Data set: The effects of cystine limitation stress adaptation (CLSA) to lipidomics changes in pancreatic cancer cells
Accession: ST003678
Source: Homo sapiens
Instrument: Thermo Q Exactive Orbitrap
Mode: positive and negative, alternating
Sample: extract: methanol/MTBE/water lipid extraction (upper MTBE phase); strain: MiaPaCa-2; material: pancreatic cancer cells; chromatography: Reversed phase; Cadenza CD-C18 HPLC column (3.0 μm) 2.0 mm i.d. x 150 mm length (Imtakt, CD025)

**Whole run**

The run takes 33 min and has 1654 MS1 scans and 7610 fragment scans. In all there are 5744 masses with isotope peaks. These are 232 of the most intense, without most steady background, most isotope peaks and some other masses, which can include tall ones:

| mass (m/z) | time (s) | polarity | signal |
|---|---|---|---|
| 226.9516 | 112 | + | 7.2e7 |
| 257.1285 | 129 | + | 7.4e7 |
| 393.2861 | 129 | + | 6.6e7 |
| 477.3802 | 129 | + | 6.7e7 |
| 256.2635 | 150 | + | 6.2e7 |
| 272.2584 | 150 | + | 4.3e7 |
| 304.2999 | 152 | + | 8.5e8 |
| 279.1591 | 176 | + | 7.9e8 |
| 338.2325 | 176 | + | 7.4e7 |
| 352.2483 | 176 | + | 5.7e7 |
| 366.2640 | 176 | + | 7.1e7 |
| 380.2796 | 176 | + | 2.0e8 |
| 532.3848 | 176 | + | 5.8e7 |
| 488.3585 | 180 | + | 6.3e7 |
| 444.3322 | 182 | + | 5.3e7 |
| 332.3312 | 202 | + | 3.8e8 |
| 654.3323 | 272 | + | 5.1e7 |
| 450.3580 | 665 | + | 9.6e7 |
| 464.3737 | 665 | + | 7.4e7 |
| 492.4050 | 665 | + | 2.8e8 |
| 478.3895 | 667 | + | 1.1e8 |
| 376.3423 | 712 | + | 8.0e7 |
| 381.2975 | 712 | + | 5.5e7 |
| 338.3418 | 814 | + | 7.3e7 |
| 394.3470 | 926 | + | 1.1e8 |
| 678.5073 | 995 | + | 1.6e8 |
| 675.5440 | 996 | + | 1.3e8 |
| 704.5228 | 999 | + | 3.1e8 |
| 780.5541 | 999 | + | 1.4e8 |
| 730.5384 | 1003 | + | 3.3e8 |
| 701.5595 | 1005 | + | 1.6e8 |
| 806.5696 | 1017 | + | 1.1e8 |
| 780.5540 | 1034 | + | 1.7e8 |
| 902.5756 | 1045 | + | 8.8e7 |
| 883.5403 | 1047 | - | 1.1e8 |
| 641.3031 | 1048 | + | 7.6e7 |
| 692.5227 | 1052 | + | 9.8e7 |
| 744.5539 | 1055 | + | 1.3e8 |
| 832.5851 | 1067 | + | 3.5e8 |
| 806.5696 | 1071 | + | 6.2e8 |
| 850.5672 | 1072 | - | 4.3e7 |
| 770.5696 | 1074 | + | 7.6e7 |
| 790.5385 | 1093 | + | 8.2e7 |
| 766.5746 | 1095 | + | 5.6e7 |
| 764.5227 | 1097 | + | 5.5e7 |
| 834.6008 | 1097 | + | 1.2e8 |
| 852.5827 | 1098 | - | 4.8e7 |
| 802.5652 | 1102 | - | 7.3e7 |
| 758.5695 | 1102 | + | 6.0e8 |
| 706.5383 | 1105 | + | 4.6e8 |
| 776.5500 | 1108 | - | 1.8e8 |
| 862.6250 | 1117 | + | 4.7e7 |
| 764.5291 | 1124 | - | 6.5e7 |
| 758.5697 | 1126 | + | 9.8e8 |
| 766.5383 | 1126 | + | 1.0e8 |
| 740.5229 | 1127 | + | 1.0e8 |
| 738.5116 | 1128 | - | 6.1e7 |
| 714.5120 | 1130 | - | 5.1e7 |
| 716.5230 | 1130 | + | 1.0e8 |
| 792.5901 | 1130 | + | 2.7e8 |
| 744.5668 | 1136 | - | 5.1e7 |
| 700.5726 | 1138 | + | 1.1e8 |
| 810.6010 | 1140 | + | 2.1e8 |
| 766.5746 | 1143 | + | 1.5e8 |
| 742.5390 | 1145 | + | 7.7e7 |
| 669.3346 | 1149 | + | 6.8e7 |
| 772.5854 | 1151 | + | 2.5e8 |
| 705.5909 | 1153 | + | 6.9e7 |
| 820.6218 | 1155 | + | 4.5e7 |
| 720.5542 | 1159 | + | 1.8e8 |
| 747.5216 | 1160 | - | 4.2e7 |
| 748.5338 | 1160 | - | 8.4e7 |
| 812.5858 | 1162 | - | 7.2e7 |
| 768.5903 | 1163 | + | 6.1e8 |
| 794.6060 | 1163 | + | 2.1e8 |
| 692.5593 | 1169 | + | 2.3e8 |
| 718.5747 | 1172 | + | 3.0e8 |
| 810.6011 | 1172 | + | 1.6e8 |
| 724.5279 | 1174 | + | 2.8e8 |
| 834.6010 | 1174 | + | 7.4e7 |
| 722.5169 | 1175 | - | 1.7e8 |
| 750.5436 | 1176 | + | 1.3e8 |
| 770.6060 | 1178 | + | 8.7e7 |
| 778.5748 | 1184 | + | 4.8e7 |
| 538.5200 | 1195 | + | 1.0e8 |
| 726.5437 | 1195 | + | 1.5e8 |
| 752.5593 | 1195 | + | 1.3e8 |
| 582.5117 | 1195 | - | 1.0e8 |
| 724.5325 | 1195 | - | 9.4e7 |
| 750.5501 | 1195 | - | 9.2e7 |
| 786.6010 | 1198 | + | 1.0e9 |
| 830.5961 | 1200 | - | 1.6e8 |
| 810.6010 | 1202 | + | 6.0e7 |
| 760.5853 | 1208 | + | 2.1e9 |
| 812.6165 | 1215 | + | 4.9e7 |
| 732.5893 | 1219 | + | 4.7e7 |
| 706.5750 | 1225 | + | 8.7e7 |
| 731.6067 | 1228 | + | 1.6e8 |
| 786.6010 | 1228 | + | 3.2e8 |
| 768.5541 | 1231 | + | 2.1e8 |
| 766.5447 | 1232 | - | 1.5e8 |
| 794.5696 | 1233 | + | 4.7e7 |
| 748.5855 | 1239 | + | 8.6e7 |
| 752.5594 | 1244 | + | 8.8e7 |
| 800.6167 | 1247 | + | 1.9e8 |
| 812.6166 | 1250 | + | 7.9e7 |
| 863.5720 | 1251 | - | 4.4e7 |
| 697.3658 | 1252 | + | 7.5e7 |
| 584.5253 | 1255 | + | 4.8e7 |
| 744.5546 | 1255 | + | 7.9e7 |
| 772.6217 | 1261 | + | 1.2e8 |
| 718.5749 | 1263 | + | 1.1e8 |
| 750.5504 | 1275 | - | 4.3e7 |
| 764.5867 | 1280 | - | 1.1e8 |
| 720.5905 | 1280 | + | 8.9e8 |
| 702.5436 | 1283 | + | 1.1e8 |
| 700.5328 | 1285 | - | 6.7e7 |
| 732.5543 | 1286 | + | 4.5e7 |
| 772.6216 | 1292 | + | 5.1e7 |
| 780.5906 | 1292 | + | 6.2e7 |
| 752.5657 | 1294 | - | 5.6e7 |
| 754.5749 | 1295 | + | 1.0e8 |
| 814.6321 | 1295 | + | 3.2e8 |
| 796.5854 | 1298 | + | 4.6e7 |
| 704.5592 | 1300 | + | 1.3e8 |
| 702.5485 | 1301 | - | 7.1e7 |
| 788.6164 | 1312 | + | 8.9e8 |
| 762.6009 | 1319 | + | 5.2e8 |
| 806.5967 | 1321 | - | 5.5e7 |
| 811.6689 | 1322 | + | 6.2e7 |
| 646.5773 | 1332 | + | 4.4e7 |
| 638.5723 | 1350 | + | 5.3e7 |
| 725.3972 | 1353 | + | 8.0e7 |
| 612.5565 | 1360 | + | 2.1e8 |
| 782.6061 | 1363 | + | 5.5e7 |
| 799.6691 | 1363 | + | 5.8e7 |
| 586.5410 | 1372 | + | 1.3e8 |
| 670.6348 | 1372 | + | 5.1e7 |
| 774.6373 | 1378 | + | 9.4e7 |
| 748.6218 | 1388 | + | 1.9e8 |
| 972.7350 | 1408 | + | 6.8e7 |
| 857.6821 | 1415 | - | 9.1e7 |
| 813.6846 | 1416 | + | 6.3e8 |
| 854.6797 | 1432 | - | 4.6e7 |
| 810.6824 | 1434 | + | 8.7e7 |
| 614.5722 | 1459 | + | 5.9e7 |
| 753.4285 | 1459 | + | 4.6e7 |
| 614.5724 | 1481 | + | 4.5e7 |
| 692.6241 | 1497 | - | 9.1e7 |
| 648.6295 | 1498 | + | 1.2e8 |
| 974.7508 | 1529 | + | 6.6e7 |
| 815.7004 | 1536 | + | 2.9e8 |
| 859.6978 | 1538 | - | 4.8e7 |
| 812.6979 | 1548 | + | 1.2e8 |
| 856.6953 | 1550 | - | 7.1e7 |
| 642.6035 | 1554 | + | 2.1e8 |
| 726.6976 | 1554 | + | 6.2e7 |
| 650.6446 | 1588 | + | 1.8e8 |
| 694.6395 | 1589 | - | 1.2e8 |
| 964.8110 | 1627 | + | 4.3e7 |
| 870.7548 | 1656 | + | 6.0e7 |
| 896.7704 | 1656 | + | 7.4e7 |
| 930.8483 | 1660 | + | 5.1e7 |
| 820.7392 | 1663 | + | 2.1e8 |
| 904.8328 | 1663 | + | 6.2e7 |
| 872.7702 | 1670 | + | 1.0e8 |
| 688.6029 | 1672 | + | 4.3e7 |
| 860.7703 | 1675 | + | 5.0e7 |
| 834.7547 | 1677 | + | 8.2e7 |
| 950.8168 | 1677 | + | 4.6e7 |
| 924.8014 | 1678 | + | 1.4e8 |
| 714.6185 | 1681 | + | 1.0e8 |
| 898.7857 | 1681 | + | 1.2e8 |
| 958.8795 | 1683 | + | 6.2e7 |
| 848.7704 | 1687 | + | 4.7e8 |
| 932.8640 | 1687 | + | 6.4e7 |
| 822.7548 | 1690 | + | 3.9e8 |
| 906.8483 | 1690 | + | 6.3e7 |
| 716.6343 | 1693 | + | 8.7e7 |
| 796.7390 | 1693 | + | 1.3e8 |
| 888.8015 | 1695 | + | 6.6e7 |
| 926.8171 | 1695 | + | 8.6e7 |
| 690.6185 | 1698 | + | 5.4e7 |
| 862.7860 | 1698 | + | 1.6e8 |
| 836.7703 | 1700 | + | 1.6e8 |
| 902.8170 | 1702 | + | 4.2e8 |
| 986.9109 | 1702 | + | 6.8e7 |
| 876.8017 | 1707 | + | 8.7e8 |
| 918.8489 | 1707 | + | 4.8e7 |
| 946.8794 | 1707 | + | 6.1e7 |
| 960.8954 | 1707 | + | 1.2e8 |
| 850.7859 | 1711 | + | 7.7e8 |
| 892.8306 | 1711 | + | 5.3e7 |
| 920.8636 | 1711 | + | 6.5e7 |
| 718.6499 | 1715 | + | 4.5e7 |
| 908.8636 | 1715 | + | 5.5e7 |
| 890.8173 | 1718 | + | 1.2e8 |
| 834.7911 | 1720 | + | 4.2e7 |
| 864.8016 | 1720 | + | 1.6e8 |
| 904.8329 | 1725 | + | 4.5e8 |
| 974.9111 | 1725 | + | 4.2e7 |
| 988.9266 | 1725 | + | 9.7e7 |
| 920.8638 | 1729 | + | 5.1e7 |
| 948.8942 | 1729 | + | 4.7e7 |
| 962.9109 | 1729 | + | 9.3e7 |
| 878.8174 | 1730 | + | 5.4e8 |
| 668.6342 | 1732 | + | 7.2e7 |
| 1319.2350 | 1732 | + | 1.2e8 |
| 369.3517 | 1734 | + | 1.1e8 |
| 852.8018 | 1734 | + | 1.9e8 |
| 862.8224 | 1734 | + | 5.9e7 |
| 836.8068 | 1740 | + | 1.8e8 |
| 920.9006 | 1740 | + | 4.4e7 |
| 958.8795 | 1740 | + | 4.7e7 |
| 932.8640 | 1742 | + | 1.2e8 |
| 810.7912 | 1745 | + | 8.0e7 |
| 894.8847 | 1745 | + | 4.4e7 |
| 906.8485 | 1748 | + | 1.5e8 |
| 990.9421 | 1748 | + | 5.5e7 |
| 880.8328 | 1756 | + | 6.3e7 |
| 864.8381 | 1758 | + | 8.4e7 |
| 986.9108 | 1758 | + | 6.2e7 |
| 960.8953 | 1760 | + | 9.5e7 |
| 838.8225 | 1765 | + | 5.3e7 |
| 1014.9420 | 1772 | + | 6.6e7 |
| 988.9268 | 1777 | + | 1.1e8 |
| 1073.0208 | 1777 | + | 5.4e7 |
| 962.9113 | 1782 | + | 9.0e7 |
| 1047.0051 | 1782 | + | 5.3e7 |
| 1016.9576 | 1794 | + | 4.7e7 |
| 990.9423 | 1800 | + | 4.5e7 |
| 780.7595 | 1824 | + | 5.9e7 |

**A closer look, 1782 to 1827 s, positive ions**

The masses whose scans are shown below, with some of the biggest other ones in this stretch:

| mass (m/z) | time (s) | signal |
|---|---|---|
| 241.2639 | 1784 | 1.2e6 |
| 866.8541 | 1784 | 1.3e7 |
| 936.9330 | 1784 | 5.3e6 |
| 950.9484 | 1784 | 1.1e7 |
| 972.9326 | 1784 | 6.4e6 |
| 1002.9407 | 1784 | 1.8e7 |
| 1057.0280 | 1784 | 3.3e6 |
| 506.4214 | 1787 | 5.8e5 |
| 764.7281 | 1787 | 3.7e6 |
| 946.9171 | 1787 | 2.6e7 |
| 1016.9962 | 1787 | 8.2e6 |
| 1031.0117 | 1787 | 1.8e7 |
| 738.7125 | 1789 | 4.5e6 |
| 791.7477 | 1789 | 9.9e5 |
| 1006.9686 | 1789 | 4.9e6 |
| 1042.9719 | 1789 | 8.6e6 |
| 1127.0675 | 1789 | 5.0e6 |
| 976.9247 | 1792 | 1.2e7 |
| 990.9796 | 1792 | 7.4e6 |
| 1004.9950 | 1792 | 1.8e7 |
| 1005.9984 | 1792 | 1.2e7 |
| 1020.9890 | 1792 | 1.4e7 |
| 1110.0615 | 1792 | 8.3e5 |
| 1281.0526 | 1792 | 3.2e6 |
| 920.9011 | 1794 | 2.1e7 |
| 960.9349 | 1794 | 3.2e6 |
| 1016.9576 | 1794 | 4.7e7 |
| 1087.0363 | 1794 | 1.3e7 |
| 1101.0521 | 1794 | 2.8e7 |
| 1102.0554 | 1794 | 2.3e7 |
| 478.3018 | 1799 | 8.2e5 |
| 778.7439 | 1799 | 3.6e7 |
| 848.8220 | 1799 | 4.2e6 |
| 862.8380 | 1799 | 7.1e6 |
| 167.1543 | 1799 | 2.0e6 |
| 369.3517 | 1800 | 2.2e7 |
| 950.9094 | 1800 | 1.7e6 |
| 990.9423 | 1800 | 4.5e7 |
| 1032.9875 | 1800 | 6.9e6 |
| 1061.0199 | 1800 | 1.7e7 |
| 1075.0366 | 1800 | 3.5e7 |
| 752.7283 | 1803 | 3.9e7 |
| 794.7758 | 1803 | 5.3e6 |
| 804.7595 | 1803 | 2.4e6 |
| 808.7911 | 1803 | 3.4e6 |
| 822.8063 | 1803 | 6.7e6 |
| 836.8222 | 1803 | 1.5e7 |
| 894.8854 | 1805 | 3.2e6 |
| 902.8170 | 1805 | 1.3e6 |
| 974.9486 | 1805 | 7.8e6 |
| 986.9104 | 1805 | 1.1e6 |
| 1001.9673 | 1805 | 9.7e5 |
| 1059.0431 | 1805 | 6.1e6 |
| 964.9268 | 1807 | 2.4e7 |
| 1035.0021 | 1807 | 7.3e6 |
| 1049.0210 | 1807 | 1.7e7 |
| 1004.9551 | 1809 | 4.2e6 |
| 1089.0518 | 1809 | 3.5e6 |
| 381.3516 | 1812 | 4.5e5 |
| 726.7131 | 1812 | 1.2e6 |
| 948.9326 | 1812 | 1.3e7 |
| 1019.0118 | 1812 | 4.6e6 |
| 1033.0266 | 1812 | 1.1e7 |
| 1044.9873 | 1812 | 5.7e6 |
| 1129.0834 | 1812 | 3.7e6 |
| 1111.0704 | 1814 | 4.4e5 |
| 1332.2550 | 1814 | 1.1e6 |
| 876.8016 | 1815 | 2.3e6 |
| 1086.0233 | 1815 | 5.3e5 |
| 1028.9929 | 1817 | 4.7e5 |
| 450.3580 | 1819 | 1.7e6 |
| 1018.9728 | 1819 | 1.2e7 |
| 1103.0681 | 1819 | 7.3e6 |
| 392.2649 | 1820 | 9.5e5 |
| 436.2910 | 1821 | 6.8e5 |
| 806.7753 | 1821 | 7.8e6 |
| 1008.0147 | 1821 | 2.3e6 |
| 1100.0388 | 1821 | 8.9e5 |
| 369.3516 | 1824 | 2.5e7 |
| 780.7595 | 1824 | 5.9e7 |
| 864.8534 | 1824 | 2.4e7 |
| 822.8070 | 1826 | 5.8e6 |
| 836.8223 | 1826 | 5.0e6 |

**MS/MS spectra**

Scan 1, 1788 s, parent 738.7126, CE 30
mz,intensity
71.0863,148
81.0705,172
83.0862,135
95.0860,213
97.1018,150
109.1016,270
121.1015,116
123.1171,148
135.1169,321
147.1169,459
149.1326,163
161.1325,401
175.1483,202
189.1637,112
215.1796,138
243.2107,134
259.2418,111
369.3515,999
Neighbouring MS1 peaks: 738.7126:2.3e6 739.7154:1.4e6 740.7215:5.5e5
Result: Lipid: CE 23:1 (C50H88O2, [M+NH4]+).
Peaks: m/z 369.3515 C27H45+ | m/z 259.2418 C19H31+ | m/z 243.2107 C18H27+ | m/z 215.1796 C16H23+ | m/z 189.1637 C14H21+ | m/z 175.1483 C13H19+ | m/z 161.1325 C12H17+ | m/z 149.1326 C11H17+ | m/z 147.1169 C11H15+ | m/z 135.1169 C10H15+ | m/z 123.1171 C9H15+ | m/z 121.1015 C9H13+ | m/z 109.1016 C8H13+ | m/z 97.1018 C7H13+ | m/z 95.0860 C7H11+ | m/z 83.0862 C6H11+ | m/z 81.0705 C6H9+ | m/z 71.0863 C5H11+

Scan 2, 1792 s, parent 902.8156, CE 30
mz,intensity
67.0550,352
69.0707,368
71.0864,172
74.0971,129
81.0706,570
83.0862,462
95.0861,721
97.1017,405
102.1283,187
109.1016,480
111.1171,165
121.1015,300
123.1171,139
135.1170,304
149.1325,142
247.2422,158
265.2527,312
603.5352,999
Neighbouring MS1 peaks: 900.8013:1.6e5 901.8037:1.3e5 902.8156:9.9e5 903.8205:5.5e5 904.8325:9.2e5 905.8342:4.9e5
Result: Ion formula C57H108NO6+; adduct and structure open. Class: Glycerolipids.
Peaks: m/z 603.5352 C39H71O4+ | m/z 265.2527 C18H33O+ | m/z 247.2422 C18H31+ | m/z 149.1325 C11H17+ | m/z 135.1170 C10H15+ | m/z 123.1171 C9H15+ | m/z 121.1015 C9H13+ | m/z 111.1171 C8H15+ | m/z 109.1016 C8H13+ | m/z 97.1017 C7H13+ | m/z 95.0861 C7H11+ | m/z 83.0862 C6H11+ | m/z 81.0706 C6H9+ | m/z 71.0864 C5H11+ | m/z 69.0707 C5H9+ | m/z 67.0550 C5H7+

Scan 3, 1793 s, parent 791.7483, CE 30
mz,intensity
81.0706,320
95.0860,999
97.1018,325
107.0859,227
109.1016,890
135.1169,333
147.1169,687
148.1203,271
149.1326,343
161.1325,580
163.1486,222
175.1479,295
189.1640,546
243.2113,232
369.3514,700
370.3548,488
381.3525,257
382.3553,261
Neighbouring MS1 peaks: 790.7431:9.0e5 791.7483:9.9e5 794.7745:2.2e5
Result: By mass alone: 163.1486 C12H19+, 161.1325 C12H17+, 149.1326 C11H17+, 147.1169 C11H15+, 135.1169 C10H15+, 109.1016 C8H13+, 107.0859 C8H11+, 97.1018 C7H13+, 95.0860 C7H11+, 81.0706 C6H9+.

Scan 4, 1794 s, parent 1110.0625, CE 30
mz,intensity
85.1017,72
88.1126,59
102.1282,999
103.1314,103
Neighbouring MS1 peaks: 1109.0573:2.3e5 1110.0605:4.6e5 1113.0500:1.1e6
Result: By mass alone: 102.1282 C6H16N+, 88.1126 C5H14N+, 85.1017 C6H13+.

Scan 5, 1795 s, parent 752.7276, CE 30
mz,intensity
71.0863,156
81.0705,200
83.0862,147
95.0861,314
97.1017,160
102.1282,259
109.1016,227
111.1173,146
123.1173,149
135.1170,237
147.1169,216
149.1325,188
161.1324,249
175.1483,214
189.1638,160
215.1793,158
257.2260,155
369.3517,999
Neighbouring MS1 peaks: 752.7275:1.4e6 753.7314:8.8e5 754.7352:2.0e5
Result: Ion formula C51H94NO2+; adduct and structure open. Class: Steroids and steroid derivatives.
Peaks: m/z 369.3517 C27H45+ | m/z 257.2260 C19H29+ | m/z 215.1793 C16H23+ | m/z 189.1638 C14H21+ | m/z 175.1483 C13H19+ | m/z 161.1324 C12H17+ | m/z 149.1325 C11H17+ | m/z 147.1169 C11H15+ | m/z 135.1170 C10H15+ | m/z 123.1173 C9H15+ | m/z 111.1173 C8H15+ | m/z 109.1016 C8H13+ | m/z 97.1017 C7H13+ | m/z 95.0861 C7H11+ | m/z 83.0862 C6H11+ | m/z 81.0705 C6H9+ | m/z 71.0863 C5H11+

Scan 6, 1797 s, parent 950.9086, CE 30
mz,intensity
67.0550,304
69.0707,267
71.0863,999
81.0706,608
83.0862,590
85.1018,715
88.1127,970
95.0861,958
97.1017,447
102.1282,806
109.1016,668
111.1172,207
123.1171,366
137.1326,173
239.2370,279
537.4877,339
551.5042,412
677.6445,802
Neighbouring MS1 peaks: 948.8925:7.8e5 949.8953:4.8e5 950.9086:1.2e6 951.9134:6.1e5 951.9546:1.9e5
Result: Ion formula C60H120NO6+; adduct and structure open. Class: Glycerolipids.
Peaks: m/z 677.6445 C44H85O4+ | m/z 551.5042 C35H67O4+ | m/z 537.4877 C34H65O4+ | m/z 239.2370 C16H31O+ | m/z 137.1326 C10H17+ | m/z 123.1171 C9H15+ | m/z 111.1172 C8H15+ | m/z 109.1016 C8H13+ | m/z 97.1017 C7H13+ | m/z 95.0861 C7H11+ | m/z 85.1018 C6H13+ | m/z 83.0862 C6H11+ | m/z 81.0706 C6H9+ | m/z 71.0863 C5H11+ | m/z 69.0707 C5H9+ | m/z 67.0550 C5H7+

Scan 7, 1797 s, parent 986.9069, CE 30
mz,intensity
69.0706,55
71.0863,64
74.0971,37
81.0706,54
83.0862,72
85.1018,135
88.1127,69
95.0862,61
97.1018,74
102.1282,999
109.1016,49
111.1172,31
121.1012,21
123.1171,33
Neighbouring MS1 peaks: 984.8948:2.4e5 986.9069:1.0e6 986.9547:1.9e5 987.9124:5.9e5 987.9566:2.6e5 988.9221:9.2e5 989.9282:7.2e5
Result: Ion formula C63H120NO6+; adduct and structure open.
Peaks: m/z 109.1016 C8H13+ | m/z 97.1018 C7H13+ | m/z 95.0862 C7H11+ | m/z 85.1018 C6H13+ | m/z 83.0862 C6H11+ | m/z 81.0706 C6H9+ | m/z 71.0863 C5H11+ | m/z 69.0706 C5H9+

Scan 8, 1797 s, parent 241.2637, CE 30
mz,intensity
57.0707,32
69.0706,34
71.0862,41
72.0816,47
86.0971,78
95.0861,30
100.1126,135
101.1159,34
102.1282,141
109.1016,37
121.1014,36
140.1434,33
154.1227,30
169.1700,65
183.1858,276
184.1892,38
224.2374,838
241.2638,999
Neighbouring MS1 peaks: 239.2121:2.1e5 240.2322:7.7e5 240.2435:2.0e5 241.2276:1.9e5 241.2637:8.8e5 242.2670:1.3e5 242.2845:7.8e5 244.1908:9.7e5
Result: Ion formula C15H33N2+; adduct and structure open.
Peaks: m/z 241.2638 precursor | m/z 224.2374 C15H30N+ | m/z 183.1858 C11H23N2+ | m/z 169.1700 C10H21N2+ | m/z 121.1014 C9H13+ | m/z 109.1016 C8H13+ | m/z 102.1282 C6H16N+ | m/z 100.1126 C6H14N+ | m/z 86.0971 C5H12N+ | m/z 72.0816 C4H10N+ | m/z 71.0862 C5H11+ | m/z 69.0706 C5H9+

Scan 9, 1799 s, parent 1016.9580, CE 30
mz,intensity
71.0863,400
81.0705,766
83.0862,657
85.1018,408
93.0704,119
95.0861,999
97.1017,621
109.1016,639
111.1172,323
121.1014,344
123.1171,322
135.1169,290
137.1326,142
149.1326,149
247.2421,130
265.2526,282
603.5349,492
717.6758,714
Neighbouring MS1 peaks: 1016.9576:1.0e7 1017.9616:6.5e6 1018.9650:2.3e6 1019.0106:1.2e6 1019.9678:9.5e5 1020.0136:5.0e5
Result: triacylglycerol; TG 62:2; C65H122O6; [M+NH4]+. Only the total of carbons and double bonds is known.
Peaks: m/z 717.6758 C47H89O4+ | m/z 603.5349 C39H71O4+ | m/z 265.2526 C18H33O+ | m/z 247.2421 C18H31+ | m/z 149.1326 C11H17+ | m/z 137.1326 C10H17+ | m/z 135.1169 C10H15+ | m/z 123.1171 C9H15+ | m/z 121.1014 C9H13+ | m/z 111.1172 C8H15+ | m/z 109.1016 C8H13+ | m/z 97.1017 C7H13+ | m/z 95.0861 C7H11+ | m/z 93.0704 C7H9+ | m/z 85.1018 C6H13+ | m/z 83.0862 C6H11+ | m/z 81.0705 C6H9+ | m/z 71.0863 C5H11+

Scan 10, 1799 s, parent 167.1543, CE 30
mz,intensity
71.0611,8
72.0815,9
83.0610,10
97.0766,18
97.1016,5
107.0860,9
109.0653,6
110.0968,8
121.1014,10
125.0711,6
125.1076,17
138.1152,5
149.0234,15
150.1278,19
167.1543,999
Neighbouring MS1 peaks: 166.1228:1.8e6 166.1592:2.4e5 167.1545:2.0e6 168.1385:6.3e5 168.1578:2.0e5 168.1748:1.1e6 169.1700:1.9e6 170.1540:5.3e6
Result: Ion formula C10H19N2+; adduct and structure open.
Peaks: m/z 167.1543 precursor | m/z 150.1278 C10H16N+ | m/z 125.1076 C7H13N2+ | m/z 121.1014 C9H13+ | m/z 110.0968 C7H12N+ | m/z 107.0860 C8H11+ | m/z 97.1016 C7H13+ | m/z 97.0766 C5H9N2+ | m/z 83.0610 C4H7N2+ | m/z 72.0815 C4H10N+ | m/z 71.0611 C3H7N2+

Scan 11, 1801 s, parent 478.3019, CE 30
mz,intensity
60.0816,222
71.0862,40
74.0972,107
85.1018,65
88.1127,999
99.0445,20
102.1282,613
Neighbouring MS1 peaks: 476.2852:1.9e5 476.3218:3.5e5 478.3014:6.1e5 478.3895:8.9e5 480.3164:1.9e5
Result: Formula candidates: C23H44NO9+, score 0.78. Assuming C23H44NO9+: assigned product ions: 85.1018 C6H13+, 71.0862 C5H11+. The spectrum may be mixed.

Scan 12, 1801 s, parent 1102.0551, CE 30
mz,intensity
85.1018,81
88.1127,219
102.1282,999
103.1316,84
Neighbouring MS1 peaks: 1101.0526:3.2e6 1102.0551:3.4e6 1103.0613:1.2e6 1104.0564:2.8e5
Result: Ion formula probably C71H138NO6+. The selected precursor is its M+1 isotope peak.

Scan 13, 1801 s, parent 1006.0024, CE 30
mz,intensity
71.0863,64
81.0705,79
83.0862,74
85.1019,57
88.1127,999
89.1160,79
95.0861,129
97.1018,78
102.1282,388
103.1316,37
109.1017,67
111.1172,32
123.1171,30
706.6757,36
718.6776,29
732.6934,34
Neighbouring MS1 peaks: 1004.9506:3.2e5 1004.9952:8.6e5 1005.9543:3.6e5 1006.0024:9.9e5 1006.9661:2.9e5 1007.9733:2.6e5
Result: By mass alone: 109.1017 C8H13+, 102.1282 C6H16N+, 97.1018 C7H13+, 95.0861 C7H11+, 88.1127 C5H14N+, 85.1019 C6H13+, 83.0862 C6H11+, 81.0705 C6H9+, 71.0863 C5H11+.

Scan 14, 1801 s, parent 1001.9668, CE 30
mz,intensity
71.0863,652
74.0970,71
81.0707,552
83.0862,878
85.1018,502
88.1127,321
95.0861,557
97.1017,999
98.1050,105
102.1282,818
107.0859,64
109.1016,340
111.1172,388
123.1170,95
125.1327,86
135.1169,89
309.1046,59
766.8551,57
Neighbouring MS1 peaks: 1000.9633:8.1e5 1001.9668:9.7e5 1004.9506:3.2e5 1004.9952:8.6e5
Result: By mass alone: 135.1169 C10H15+, 125.1327 C9H17+, 123.1170 C9H15+, 111.1172 C8H15+, 109.1016 C8H13+, 107.0859 C8H11+, 102.1282 C6H16N+, 97.1017 C7H13+, 95.0861 C7H11+, 88.1127 C5H14N+, 85.1018 C6H13+, 83.0862 C6H11+, 81.0707 C6H9+, 74.0970 C4H12N+, 71.0863 C5H11+.

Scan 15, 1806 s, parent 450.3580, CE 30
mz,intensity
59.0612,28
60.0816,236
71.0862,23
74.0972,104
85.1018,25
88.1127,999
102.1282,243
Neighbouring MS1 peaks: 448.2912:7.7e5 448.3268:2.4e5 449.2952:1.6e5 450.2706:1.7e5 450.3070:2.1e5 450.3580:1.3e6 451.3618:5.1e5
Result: Precursor ion composition C27H48NO4+; no structure assigned.
Peaks: m/z 102.1282 C6H16N+ | m/z 88.1127 C5H14N+ | m/z 74.0972 C4H12N+ | m/z 60.0816 C3H10N+

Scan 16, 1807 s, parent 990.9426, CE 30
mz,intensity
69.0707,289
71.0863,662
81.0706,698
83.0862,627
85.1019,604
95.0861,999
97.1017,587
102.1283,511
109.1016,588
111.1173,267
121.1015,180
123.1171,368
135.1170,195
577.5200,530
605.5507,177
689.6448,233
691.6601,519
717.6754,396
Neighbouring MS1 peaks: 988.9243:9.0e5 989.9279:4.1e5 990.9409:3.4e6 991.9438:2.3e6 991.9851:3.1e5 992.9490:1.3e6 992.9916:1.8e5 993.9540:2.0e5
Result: Ion formula C63H124NO6+; adduct and structure open. Class: Glycerolipids.
Peaks: m/z 717.6754 C47H89O4+ | m/z 691.6601 C45H87O4+ | m/z 689.6448 C45H85O4+ | m/z 605.5507 C39H73O4+ | m/z 577.5200 C37H69O4+ | m/z 135.1170 C10H15+ | m/z 123.1171 C9H15+ | m/z 121.1015 C9H13+ | m/z 111.1173 C8H15+ | m/z 109.1016 C8H13+ | m/z 97.1017 C7H13+ | m/z 95.0861 C7H11+ | m/z 85.1019 C6H13+ | m/z 83.0862 C6H11+ | m/z 81.0706 C6H9+ | m/z 71.0863 C5H11+ | m/z 69.0707 C5H9+

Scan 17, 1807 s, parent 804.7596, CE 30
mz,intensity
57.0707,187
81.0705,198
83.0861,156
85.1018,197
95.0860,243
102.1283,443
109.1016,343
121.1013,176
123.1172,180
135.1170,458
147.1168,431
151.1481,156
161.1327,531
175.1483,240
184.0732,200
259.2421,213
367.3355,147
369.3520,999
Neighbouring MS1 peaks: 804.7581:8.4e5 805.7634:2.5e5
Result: By mass alone: 161.1327 C12H17+, 151.1481 C11H19+, 147.1168 C11H15+, 135.1170 C10H15+, 123.1172 C9H15+, 121.1013 C9H13+, 109.1016 C8H13+, 102.1283 C6H16N+, 95.0860 C7H11+, 85.1018 C6H13+, 83.0861 C6H11+, 81.0705 C6H9+.

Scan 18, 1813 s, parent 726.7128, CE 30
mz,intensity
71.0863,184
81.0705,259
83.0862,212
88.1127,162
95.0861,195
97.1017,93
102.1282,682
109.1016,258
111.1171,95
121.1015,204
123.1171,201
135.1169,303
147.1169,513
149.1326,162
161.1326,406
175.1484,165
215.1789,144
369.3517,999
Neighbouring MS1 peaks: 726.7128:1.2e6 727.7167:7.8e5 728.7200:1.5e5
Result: Ion formula C49H92NO2+; adduct and structure open. Class: Steroids and steroid derivatives.
Peaks: m/z 369.3517 C27H45+ | m/z 215.1789 C16H23+ | m/z 175.1484 C13H19+ | m/z 161.1326 C12H17+ | m/z 149.1326 C11H17+ | m/z 147.1169 C11H15+ | m/z 135.1169 C10H15+ | m/z 123.1171 C9H15+ | m/z 121.1015 C9H13+ | m/z 111.1171 C8H15+ | m/z 109.1016 C8H13+ | m/z 97.1017 C7H13+ | m/z 95.0861 C7H11+ | m/z 83.0862 C6H11+ | m/z 81.0705 C6H9+ | m/z 71.0863 C5H11+

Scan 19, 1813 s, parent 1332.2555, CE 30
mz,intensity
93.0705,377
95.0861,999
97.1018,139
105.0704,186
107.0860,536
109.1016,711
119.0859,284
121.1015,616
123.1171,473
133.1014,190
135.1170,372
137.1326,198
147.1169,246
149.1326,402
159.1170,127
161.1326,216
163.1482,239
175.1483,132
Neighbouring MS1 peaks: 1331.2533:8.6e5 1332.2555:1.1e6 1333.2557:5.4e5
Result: By mass alone: 163.1482 C12H19+, 161.1326 C12H17+, 159.1170 C12H15+, 149.1326 C11H17+, 147.1169 C11H15+, 137.1326 C10H17+, 135.1170 C10H15+, 133.1014 C10H13+, 123.1171 C9H15+, 121.1015 C9H13+, 119.0859 C9H11+, 109.1016 C8H13+, 107.0860 C8H11+, 105.0704 C8H9+, 97.1018 C7H13+, 95.0861 C7H11+, 93.0705 C7H9+.

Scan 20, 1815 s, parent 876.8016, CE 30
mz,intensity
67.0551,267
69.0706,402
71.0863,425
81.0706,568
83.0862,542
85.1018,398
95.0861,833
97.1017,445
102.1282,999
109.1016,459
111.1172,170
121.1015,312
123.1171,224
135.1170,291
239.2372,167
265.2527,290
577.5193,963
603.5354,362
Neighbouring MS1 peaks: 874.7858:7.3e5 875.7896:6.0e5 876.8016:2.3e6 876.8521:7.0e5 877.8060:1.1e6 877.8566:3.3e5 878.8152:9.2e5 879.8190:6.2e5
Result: Ion formula C55H106NO6+; adduct and structure open. Class: Glycerolipids.
Peaks: m/z 603.5354 C39H71O4+ | m/z 577.5193 C37H69O4+ | m/z 265.2527 C18H33O+ | m/z 239.2372 C16H31O+ | m/z 135.1170 C10H15+ | m/z 123.1171 C9H15+ | m/z 121.1015 C9H13+ | m/z 111.1172 C8H15+ | m/z 109.1016 C8H13+ | m/z 97.1017 C7H13+ | m/z 95.0861 C7H11+ | m/z 85.1018 C6H13+ | m/z 83.0862 C6H11+ | m/z 81.0706 C6H9+ | m/z 71.0863 C5H11+ | m/z 69.0706 C5H9+ | m/z 67.0551 C5H7+

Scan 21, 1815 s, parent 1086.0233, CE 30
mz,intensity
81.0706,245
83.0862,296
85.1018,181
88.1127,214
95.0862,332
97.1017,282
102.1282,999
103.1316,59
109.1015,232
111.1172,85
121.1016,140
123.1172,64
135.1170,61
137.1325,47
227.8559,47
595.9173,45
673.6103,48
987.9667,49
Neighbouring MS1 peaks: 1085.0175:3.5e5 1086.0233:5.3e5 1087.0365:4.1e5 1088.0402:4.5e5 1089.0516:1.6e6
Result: By mass alone: 135.1170 C10H15+, 123.1172 C9H15+, 121.1016 C9H13+, 111.1172 C8H15+, 109.1015 C8H13+, 102.1282 C6H16N+, 97.1017 C7H13+, 95.0862 C7H11+, 88.1127 C5H14N+, 85.1018 C6H13+, 83.0862 C6H11+, 81.0706 C6H9+.

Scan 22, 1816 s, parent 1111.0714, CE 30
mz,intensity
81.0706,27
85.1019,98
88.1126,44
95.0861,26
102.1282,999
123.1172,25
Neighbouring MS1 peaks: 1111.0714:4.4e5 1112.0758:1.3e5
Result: Ion formula probably C73H140NO5+. Another ion of the same compound would help confirm this.
Peaks: m/z 102.1282 C6H16N+ | m/z 88.1126 C5H14N+ | m/z 85.1019 C6H13+

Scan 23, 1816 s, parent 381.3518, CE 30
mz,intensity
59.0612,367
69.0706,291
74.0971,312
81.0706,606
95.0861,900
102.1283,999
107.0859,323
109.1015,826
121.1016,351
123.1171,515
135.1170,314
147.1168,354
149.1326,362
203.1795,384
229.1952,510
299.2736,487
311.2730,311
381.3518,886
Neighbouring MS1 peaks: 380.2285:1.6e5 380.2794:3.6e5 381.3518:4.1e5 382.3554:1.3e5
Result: Ion formula C28H45+; adduct and structure open. Class: Steroids and steroid derivatives.
Peaks: m/z 381.3518 precursor | m/z 311.2730 C23H35+ | m/z 299.2736 C22H35+ | m/z 229.1952 C17H25+ | m/z 203.1795 C15H23+ | m/z 149.1326 C11H17+ | m/z 147.1168 C11H15+ | m/z 135.1170 C10H15+ | m/z 123.1171 C9H15+ | m/z 121.1016 C9H13+ | m/z 109.1015 C8H13+ | m/z 107.0859 C8H11+ | m/z 95.0861 C7H11+ | m/z 81.0706 C6H9+ | m/z 69.0706 C5H9+

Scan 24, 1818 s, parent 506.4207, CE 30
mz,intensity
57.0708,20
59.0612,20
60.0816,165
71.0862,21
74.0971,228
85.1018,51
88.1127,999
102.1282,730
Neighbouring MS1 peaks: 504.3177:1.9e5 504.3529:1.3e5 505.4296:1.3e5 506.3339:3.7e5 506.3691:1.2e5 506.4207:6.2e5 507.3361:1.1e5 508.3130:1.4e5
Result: Ion formula probably C31H56NO4+. This spectrum alone may not be enough to confirm it.
Peaks: m/z 85.1018 C6H13+

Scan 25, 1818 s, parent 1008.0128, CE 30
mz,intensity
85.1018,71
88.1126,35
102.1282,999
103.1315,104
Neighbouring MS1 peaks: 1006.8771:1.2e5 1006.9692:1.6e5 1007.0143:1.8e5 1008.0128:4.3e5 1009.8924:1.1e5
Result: By mass alone: 102.1282 C6H16N+, 85.1018 C6H13+.

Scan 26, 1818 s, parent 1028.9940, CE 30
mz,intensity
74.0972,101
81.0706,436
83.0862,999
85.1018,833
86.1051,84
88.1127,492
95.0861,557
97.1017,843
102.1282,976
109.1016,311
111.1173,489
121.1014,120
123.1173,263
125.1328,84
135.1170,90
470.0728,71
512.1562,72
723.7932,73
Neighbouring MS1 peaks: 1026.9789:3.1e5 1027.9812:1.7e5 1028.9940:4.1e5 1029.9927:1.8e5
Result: By mass alone: 135.1170 C10H15+, 125.1328 C9H17+, 123.1173 C9H15+, 121.1014 C9H13+, 111.1173 C8H15+, 109.1016 C8H13+, 102.1282 C6H16N+, 97.1017 C7H13+, 95.0861 C7H11+, 88.1127 C5H14N+, 85.1018 C6H13+, 83.0862 C6H11+, 81.0706 C6H9+, 74.0972 C4H12N+.

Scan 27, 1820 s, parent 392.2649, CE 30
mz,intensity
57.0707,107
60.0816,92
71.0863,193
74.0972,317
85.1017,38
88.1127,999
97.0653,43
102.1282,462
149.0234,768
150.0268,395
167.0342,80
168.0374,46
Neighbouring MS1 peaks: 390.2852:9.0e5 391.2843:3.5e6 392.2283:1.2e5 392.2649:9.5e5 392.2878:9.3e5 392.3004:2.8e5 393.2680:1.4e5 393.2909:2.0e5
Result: By mass alone: 102.1282 C6H16N+, 88.1127 C5H14N+, 74.0972 C4H12N+, 71.0863 C5H11+. The spectrum may be mixed.

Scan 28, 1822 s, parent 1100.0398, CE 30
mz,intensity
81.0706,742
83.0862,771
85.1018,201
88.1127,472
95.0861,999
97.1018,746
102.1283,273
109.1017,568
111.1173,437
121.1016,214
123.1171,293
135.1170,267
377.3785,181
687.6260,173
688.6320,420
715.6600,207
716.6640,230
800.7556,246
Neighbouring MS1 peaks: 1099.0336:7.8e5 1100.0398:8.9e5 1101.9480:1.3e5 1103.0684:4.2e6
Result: Ion formula probably C71H136NO6+. The selected precursor is its M+1 isotope peak.

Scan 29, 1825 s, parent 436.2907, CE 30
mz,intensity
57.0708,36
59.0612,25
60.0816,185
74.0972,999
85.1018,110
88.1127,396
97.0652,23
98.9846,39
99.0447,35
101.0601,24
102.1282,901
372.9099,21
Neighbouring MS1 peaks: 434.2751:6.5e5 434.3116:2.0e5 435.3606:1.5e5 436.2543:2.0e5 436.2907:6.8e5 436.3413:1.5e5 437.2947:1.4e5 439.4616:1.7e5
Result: Level 4: C21H42NO8+.
Peaks: m/z 85.1018 C6H13+

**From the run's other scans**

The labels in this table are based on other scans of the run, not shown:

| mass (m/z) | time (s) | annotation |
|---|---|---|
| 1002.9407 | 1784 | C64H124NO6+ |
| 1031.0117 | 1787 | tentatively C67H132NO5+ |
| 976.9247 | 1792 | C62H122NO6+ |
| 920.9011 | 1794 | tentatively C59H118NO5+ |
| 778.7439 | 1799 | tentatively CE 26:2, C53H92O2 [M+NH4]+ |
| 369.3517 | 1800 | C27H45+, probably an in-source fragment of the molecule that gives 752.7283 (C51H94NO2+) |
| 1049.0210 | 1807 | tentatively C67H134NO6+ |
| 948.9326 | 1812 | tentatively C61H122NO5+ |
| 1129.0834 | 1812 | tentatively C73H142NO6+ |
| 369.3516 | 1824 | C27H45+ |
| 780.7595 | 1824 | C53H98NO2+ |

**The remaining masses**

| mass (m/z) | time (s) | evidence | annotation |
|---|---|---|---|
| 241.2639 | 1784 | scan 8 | C15H33N2+ |
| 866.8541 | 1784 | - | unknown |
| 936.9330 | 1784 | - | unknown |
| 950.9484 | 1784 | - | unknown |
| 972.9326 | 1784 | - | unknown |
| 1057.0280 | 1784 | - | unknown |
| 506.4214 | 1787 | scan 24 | tentatively C31H56NO4+ |
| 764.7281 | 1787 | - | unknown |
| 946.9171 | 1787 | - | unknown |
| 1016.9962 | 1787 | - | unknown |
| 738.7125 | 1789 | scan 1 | CE 23:1, C50H88O2 [M+NH4]+ |
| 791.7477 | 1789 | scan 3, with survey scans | probably an isotope peak of 790.7437 |
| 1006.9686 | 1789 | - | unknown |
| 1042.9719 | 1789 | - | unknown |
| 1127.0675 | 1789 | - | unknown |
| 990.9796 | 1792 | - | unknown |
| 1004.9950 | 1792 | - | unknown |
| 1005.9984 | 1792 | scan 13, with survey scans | probably an isotope peak of 1004.9950 |
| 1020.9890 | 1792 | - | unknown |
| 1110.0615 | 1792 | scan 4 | unknown |
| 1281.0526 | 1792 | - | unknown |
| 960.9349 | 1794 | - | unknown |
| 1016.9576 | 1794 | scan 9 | TG 62:2, C65H122O6 [M+NH4]+ |
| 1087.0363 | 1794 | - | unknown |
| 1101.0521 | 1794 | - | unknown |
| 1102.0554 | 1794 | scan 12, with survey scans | probably an isotope peak of 1101.0521 |
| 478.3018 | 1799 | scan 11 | unknown |
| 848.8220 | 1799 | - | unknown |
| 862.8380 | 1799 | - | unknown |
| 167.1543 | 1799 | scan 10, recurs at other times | C10H19N2+ (perhaps background, or a peak's tail) |
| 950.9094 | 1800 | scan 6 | C60H120NO6+ |
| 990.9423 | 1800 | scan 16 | C63H124NO6+ |
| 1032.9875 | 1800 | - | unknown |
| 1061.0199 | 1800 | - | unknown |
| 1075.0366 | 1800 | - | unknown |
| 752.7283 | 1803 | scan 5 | C51H94NO2+ |
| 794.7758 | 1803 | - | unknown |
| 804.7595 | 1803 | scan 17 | unknown |
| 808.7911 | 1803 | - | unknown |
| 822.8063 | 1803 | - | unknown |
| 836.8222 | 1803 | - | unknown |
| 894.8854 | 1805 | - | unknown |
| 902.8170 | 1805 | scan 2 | C57H108NO6+ |
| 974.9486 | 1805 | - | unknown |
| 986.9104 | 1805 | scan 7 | C63H120NO6+ |
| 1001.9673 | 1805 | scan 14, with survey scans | probably an isotope peak of 1000.9633 |
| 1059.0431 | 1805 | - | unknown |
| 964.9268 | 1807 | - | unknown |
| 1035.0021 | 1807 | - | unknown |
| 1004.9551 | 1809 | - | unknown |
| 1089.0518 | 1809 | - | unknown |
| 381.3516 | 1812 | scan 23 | C28H45+ |
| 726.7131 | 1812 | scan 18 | C49H92NO2+ |
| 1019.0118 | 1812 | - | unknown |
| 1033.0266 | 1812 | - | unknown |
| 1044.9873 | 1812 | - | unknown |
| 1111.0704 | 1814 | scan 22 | tentatively C73H140NO5+ |
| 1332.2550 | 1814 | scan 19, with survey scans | probably an isotope peak of 1331.2511 |
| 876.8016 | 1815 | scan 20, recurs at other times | C55H106NO6+ (perhaps background, or a peak's tail) |
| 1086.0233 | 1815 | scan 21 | unknown |
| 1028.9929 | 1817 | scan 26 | unknown |
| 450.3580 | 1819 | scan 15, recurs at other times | C27H48NO4+ (perhaps background, or a peak's tail) |
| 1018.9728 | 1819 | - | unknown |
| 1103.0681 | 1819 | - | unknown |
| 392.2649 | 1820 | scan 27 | unknown |
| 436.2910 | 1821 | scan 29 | C21H42NO8+ |
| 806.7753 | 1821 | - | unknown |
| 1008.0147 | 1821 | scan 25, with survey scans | probably an isotope peak of 1007.0115 |
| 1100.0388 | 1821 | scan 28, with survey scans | probably an isotope peak of 1099.0349 |
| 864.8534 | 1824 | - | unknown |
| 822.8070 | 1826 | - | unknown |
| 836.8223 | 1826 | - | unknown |